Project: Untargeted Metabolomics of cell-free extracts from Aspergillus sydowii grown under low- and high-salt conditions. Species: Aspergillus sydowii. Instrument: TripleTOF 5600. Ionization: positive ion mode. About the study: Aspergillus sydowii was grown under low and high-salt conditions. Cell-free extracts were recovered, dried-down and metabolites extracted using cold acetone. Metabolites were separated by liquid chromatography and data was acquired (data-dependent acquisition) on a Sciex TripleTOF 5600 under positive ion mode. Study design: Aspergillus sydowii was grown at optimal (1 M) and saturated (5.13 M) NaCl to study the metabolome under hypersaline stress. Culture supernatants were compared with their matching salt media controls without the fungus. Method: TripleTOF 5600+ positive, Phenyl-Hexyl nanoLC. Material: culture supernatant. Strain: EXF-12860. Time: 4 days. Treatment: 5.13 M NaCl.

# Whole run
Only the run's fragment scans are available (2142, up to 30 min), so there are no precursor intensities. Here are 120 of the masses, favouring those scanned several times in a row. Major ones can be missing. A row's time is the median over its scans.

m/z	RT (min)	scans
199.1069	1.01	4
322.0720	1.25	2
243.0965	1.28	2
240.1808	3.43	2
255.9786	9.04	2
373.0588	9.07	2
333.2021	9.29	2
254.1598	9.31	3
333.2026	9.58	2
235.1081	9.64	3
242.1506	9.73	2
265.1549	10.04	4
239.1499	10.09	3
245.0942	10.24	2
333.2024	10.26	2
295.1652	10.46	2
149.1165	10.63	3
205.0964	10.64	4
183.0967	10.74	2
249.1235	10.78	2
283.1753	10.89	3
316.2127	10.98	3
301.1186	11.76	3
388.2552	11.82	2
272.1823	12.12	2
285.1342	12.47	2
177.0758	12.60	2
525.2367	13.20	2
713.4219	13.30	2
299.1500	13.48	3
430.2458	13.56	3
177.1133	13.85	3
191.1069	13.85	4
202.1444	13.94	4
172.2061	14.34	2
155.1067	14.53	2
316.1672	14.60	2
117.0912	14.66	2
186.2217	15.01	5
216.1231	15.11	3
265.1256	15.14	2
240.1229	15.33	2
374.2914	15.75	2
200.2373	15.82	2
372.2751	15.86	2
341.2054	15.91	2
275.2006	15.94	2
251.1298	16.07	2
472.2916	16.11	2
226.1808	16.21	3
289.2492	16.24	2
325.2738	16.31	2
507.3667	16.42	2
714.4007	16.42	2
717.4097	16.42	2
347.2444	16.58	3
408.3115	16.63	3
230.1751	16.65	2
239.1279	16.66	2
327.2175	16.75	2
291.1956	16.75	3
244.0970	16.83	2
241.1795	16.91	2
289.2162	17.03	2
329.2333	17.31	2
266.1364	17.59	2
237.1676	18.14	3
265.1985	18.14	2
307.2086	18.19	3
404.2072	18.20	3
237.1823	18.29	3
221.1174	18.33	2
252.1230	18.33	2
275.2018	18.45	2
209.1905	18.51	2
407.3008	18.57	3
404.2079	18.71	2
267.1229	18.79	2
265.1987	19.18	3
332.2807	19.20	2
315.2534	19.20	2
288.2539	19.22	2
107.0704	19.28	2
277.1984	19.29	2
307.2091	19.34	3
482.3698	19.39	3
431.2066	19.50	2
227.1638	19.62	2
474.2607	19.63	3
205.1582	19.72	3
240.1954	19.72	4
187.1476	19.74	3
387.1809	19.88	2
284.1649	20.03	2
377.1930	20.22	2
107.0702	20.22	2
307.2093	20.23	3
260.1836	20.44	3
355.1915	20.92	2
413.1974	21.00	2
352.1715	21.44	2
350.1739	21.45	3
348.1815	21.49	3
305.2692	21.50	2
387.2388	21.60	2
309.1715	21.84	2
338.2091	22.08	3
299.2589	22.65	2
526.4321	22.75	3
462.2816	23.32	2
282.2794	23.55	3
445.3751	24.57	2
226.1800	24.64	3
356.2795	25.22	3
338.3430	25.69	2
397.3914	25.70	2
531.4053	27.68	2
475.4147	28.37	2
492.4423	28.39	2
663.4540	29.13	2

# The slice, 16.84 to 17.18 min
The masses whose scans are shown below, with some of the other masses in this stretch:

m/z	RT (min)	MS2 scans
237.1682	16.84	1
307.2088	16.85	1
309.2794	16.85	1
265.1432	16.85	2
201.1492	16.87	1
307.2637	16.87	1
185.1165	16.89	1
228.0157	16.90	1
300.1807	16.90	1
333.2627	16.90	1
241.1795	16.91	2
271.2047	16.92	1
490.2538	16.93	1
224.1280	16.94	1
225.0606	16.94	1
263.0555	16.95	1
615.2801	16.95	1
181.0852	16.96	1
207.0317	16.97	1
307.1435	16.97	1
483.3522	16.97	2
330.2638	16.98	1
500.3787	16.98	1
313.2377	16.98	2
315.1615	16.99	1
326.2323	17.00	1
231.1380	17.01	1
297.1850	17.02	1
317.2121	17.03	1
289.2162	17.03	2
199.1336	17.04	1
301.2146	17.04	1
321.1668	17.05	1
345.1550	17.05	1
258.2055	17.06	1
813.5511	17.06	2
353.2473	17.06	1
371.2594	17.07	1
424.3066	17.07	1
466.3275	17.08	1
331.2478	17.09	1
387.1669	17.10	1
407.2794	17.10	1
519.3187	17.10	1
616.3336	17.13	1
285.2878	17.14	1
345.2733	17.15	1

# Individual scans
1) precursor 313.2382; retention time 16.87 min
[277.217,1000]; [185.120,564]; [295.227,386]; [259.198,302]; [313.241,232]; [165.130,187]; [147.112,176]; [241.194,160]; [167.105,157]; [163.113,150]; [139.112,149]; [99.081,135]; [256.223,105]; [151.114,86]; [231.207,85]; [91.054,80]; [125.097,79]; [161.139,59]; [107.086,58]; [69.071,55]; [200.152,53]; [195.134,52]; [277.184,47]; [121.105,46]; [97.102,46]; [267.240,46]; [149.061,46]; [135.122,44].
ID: Likely formula C18H32O4 ([M+H]+, ion C18H33O4+). Confidence 0.87.
Peak assignments: 91.054 C7H7+; 97.102 C7H13+; 99.081 C6H11O+; 107.086 C8H11+; 125.097 C8H13O+ (C10H20O3 lost); 139.112 C9H15O+ (C9H18O3 lost); 149.061 C9H9O2+; 163.113 C11H15O+; 277.217 C18H29O2+ (2 H2O lost); 295.227 C18H31O3+ (H2O lost); 313.241 C18H33O4+ (precursor)

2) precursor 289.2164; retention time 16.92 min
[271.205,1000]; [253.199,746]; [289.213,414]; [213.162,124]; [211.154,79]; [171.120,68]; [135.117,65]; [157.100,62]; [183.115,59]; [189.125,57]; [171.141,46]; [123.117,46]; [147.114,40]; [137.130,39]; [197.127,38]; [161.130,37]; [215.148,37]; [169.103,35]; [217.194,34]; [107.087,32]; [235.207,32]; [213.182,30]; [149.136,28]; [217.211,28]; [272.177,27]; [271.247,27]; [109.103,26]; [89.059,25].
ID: Best ion formula, uncertain: C19H29O2+. This ion alone may not settle the call. Confidence 0.76.
Peak assignments: 123.117 C9H15+ (C10H14O2 lost); 135.117 C10H15+ (C9H14O2 lost); 271.205 C19H27O+ (H2O lost)

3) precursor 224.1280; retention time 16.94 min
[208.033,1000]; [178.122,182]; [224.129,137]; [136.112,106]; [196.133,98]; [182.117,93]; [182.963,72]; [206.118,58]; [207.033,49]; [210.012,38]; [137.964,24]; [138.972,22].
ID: The ion is C12H18NO3+.

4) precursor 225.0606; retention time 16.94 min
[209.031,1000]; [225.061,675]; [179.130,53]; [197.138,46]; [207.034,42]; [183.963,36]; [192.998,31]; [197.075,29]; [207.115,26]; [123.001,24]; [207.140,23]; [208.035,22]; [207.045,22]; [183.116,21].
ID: Tentative formulas, best first: C8H9N4O4+, score 0.15.

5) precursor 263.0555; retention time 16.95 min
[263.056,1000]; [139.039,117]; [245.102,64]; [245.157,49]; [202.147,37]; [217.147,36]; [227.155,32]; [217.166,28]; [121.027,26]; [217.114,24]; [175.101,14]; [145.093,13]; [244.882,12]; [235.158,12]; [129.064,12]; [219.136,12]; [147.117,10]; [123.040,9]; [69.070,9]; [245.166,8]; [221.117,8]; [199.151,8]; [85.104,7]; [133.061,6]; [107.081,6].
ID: Best ion formula, uncertain: C13H11O6+.

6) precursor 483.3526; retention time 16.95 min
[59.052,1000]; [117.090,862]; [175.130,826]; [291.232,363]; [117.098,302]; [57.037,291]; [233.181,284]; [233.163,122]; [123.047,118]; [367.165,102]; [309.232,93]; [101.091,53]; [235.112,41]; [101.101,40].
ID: The ion is C24H51O9+. This scan alone may not settle the call. Much of the strong signal is not assigned to this ion.

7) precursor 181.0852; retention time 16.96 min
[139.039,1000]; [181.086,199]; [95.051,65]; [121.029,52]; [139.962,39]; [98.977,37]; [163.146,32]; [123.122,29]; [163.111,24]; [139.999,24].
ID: [M+H]+ of C10H12O3, probably Propylparaben, CCCOC(=O)c1ccc(O)cc1. Confidence 0.73.
Peak assignments: 121.029 C7H5O2+ (piece *C(=O)c1ccc(O)cc1); 139.039 C7H7O3+ (C3H6 lost); 181.086 C10H13O3+ (precursor)
Ranked candidates for C10H12O3 [M+H]+: Propylparaben, CCCOC(=O)c1ccc(O)cc1 0.73; Isopropylparaben, CC(C)OC(=O)c1ccc(O)cc1 0.05; not listed 0.22

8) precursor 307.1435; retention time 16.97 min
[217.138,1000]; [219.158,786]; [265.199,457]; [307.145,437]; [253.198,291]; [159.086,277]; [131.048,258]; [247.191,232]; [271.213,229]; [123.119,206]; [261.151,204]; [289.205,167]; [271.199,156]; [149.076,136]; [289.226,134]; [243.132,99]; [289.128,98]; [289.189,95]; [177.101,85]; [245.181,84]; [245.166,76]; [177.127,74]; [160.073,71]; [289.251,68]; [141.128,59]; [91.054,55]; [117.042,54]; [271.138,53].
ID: Best ion formula, uncertain: C19H19N2O2+. This spectrum alone may not be enough to confirm it. Much of the strong signal is not assigned to this ion.

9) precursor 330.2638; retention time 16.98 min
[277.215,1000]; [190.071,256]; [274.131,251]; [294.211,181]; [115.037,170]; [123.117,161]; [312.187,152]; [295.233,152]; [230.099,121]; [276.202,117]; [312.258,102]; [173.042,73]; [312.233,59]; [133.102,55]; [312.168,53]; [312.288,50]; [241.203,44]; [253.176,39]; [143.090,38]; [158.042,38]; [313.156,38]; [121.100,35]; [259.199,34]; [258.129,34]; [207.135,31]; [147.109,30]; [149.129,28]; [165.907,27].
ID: The ion is C18H36NO4+.

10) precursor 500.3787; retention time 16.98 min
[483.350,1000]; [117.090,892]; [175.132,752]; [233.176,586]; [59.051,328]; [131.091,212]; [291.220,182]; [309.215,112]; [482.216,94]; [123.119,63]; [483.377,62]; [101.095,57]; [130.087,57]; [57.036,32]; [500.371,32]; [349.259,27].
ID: Tentatively PPG (8), CC(O)COC(C)COC(C)COC(C)COC(C)COC(C)COC(C)COC(C)CO or a related isomer (C24H50O9, [M+NH4]+). Confidence 0.66.
Peak assignments: 117.090 C6H13O2+; 233.176 C12H25O4+; 483.350 C24H51O9+ (NH3 lost)
Ranked candidates for C24H50O9 [M+NH4]+: PPG (8), CC(O)COC(C)COC(C)COC(C)COC(C)COC(C)COC(C)COC(C)CO 0.19; CC(O)COC(C)COC(C)COC(C)COCC(C)OCC(C)OCC(C)OCC(C)O 0.07; OCCCOCCCOCCCOCCCOCCCOCCCOCCCOCCCO 0.06; not listed 0.68

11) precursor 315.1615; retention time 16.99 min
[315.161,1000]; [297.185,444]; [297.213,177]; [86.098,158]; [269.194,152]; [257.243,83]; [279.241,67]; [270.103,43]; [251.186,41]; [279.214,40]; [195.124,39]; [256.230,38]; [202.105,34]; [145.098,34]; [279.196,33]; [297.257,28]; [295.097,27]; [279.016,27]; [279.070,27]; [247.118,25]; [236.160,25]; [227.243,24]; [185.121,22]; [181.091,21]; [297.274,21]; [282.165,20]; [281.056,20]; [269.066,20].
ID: Best ion formula, uncertain: C19H24ClN2+. This scan alone may not settle the call.

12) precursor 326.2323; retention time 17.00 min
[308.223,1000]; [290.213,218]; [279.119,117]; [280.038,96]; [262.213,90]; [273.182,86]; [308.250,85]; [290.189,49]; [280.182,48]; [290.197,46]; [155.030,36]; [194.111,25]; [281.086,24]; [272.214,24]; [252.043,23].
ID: Likely formula C18H31NO4 ([M+H]+, ion C18H32NO4+). Confidence 0.81.
Peak assignments: 290.213 C18H28NO2+ (2 H2O lost); 308.223 C18H30NO3+ (H2O lost)

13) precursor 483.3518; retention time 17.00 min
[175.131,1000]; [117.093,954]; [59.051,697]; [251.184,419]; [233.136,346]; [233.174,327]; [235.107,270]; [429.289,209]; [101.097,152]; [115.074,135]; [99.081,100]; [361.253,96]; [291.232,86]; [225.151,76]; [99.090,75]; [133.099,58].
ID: Elutes with scan 10, and together they fit one molecule, C24H50O9, as [M+NH4]+ there and [M+H]+ here. From this scan alone: Best ion formula, uncertain: C31H47O4+. This scan alone may not settle the call.

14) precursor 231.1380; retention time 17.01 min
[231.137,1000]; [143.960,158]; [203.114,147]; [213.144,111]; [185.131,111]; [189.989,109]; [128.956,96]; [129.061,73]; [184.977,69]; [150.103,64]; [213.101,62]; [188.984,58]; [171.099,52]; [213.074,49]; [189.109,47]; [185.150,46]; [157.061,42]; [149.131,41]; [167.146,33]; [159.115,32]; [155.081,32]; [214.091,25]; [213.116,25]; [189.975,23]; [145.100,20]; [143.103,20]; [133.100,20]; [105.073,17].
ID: Best ion formula, uncertain: C15H19O2+. This scan alone may not settle the call.

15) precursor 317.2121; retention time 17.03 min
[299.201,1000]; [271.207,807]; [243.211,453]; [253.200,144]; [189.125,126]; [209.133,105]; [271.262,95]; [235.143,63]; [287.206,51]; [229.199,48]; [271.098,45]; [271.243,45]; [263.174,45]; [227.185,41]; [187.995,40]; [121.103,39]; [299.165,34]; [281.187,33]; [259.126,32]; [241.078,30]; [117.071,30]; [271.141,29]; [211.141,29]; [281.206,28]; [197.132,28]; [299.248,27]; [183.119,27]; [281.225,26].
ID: Likely formula C20H28O3 ([M+H]+, ion C20H29O3+). Confidence 0.83.
Peak assignments: 243.211 C18H27+ (C2H2O3 lost); 271.207 C19H27O+ (CH2O2 lost); 299.201 C20H27O2+ (H2O lost)

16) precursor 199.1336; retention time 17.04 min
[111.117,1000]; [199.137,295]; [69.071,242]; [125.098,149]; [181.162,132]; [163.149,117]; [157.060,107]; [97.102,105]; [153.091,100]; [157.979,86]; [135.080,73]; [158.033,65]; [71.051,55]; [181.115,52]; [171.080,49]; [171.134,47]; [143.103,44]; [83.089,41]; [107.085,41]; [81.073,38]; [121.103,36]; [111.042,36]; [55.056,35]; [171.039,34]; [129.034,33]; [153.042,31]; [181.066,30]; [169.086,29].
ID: Likely formula C11H18O3 ([M+H]+, ion C11H19O3+). Confidence 0.78.
Peak assignments: 97.102 C7H13+ (C4H6O3 lost); 111.117 C8H15+ (C3H4O3 lost); 135.080 C9H11O+; 153.091 C9H13O2+ (C2H6O lost)

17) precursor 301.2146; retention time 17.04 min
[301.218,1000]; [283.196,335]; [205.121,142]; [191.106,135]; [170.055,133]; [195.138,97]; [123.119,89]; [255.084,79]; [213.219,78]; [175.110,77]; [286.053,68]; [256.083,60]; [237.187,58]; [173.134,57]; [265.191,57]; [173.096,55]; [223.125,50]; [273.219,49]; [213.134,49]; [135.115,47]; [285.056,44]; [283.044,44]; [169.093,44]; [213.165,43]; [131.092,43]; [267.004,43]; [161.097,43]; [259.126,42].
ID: Best ion formula, uncertain: C20H29O2+. This scan alone may not settle the call.

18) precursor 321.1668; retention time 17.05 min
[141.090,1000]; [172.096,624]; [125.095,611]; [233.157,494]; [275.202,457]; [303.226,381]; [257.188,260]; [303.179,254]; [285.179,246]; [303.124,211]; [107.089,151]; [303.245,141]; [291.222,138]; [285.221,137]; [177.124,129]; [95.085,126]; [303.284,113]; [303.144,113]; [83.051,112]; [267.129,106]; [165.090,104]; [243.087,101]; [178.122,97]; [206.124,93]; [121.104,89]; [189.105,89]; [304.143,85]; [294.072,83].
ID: Best ion formula, uncertain: C13H25N2O7+. This ion alone may not settle the call.

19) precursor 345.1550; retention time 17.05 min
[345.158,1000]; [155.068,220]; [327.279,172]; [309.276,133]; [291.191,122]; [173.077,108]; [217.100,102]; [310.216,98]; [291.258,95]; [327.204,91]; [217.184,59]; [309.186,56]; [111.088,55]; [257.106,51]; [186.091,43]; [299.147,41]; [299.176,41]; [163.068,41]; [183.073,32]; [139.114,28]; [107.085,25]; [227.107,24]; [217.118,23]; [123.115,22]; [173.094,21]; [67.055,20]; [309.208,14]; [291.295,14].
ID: Best ion formula, uncertain: C16H25O8+. This spectrum alone may not be enough to confirm it.

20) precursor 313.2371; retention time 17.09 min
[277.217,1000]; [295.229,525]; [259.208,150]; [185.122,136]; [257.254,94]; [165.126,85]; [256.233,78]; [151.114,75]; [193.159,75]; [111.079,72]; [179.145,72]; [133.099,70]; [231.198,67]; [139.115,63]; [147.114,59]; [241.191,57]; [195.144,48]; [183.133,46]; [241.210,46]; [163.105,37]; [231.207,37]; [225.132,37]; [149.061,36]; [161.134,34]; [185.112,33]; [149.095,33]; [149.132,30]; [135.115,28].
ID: Likely formula C18H32O4 ([M+H]+, ion C18H33O4+). This scan alone may not settle the call. Confidence 0.78.
Peak assignments: 193.159 C13H21O+ (C5H12O3 lost); 259.208 C18H27O+ (3 H2O lost); 277.217 C18H29O2+ (2 H2O lost); 295.229 C18H31O3+ (H2O lost)

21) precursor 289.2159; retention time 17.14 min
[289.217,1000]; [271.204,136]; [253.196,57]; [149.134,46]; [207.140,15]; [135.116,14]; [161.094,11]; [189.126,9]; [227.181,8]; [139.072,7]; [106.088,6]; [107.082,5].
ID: Likely formula C19H28O2 ([M+H]+, ion C19H29O2+). Confidence 0.91.
Peak assignments: 135.116 C10H15+ (C9H14O2 lost); 149.134 C11H17+ (C8H12O2 lost); 227.181 C17H23+ (C2H6O2 lost); 253.196 C19H25+ (2 H2O lost); 271.204 C19H27O+ (H2O lost); 289.217 C19H29O2+ (precursor)
Ranked candidates for C19H28O2 [M+H]+: CC12CCCC1C1CCC3=CC(=O)C(O)CC3(C)C1CC2 0.11; CC12CCCC1C1CCC3CCC(=O)C(=O)C3(C)C1CC2 0.04; CC12CCC3C(CCC4CCCCC43C)C1CC(=O)C2=O 0.04; not listed 0.81

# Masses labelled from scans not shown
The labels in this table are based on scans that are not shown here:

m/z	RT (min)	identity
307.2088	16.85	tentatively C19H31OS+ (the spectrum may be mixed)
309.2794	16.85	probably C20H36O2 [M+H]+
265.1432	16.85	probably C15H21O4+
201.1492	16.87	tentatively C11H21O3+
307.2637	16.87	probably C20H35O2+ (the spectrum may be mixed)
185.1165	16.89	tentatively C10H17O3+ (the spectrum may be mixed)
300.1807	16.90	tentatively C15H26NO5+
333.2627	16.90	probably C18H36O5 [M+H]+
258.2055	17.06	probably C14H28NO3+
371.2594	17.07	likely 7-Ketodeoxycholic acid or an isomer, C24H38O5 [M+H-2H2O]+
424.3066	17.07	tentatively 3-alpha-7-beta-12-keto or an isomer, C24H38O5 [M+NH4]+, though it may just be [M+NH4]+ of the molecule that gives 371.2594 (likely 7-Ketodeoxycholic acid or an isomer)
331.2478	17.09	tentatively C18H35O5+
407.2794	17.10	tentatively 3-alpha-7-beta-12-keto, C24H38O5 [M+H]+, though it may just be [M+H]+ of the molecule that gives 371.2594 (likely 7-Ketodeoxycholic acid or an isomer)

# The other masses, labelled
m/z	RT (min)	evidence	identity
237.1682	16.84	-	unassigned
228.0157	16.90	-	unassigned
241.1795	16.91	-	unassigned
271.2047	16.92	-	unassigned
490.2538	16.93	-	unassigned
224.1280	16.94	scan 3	probably C12H18NO3+
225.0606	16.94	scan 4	unassigned
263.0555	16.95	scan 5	tentatively C13H11O6+
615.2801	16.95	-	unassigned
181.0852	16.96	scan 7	likely Propylparaben, C10H12O3 [M+H]+
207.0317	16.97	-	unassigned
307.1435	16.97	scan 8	tentatively C19H19N2O2+ (the spectrum may be mixed)
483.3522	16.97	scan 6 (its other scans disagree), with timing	probably [M+H]+ of the molecule that gives 500.3787 (tentatively PPG (8) or an isomer), usually a lab contaminant
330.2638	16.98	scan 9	probably C18H36NO4+
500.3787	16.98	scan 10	tentatively PPG (8) or an isomer, C24H50O9 [M+NH4]+, usually a lab contaminant
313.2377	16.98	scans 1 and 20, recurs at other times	probably C18H32O4 [M+H]+ (perhaps background, or a peak's tail)
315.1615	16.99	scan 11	tentatively C19H24ClN2+
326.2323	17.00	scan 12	probably C18H31NO4 [M+H]+
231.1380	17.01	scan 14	tentatively C15H19O2+
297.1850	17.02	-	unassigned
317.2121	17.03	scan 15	probably C20H28O3 [M+H]+
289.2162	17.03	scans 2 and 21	probably C19H28O2 [M+H]+
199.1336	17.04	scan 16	probably C11H18O3 [M+H]+
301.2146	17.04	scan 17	tentatively C20H29O2+
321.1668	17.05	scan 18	tentatively C13H25N2O7+
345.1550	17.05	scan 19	tentatively C16H25O8+
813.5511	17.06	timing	probably [2M+H]+ of the molecule that gives 371.2594 (likely 7-Ketodeoxycholic acid or an isomer)
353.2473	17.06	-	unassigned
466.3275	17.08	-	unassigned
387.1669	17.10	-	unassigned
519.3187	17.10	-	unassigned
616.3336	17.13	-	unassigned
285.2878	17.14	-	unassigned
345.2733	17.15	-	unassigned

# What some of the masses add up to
- At 16.98 min, 2 masses probably come from one molecule, tentatively PPG (8) or an isomer (C24H50O9), usually a lab contaminant: 500.3787 [M+NH4]+ and 483.3522 [M+H]+.
- At 17.07 min, 2 masses probably come from one molecule, likely 7-Ketodeoxycholic acid or an isomer (C24H38O5): 371.2594 [M+H-2H2O]+ and 813.5511 [2M+H]+.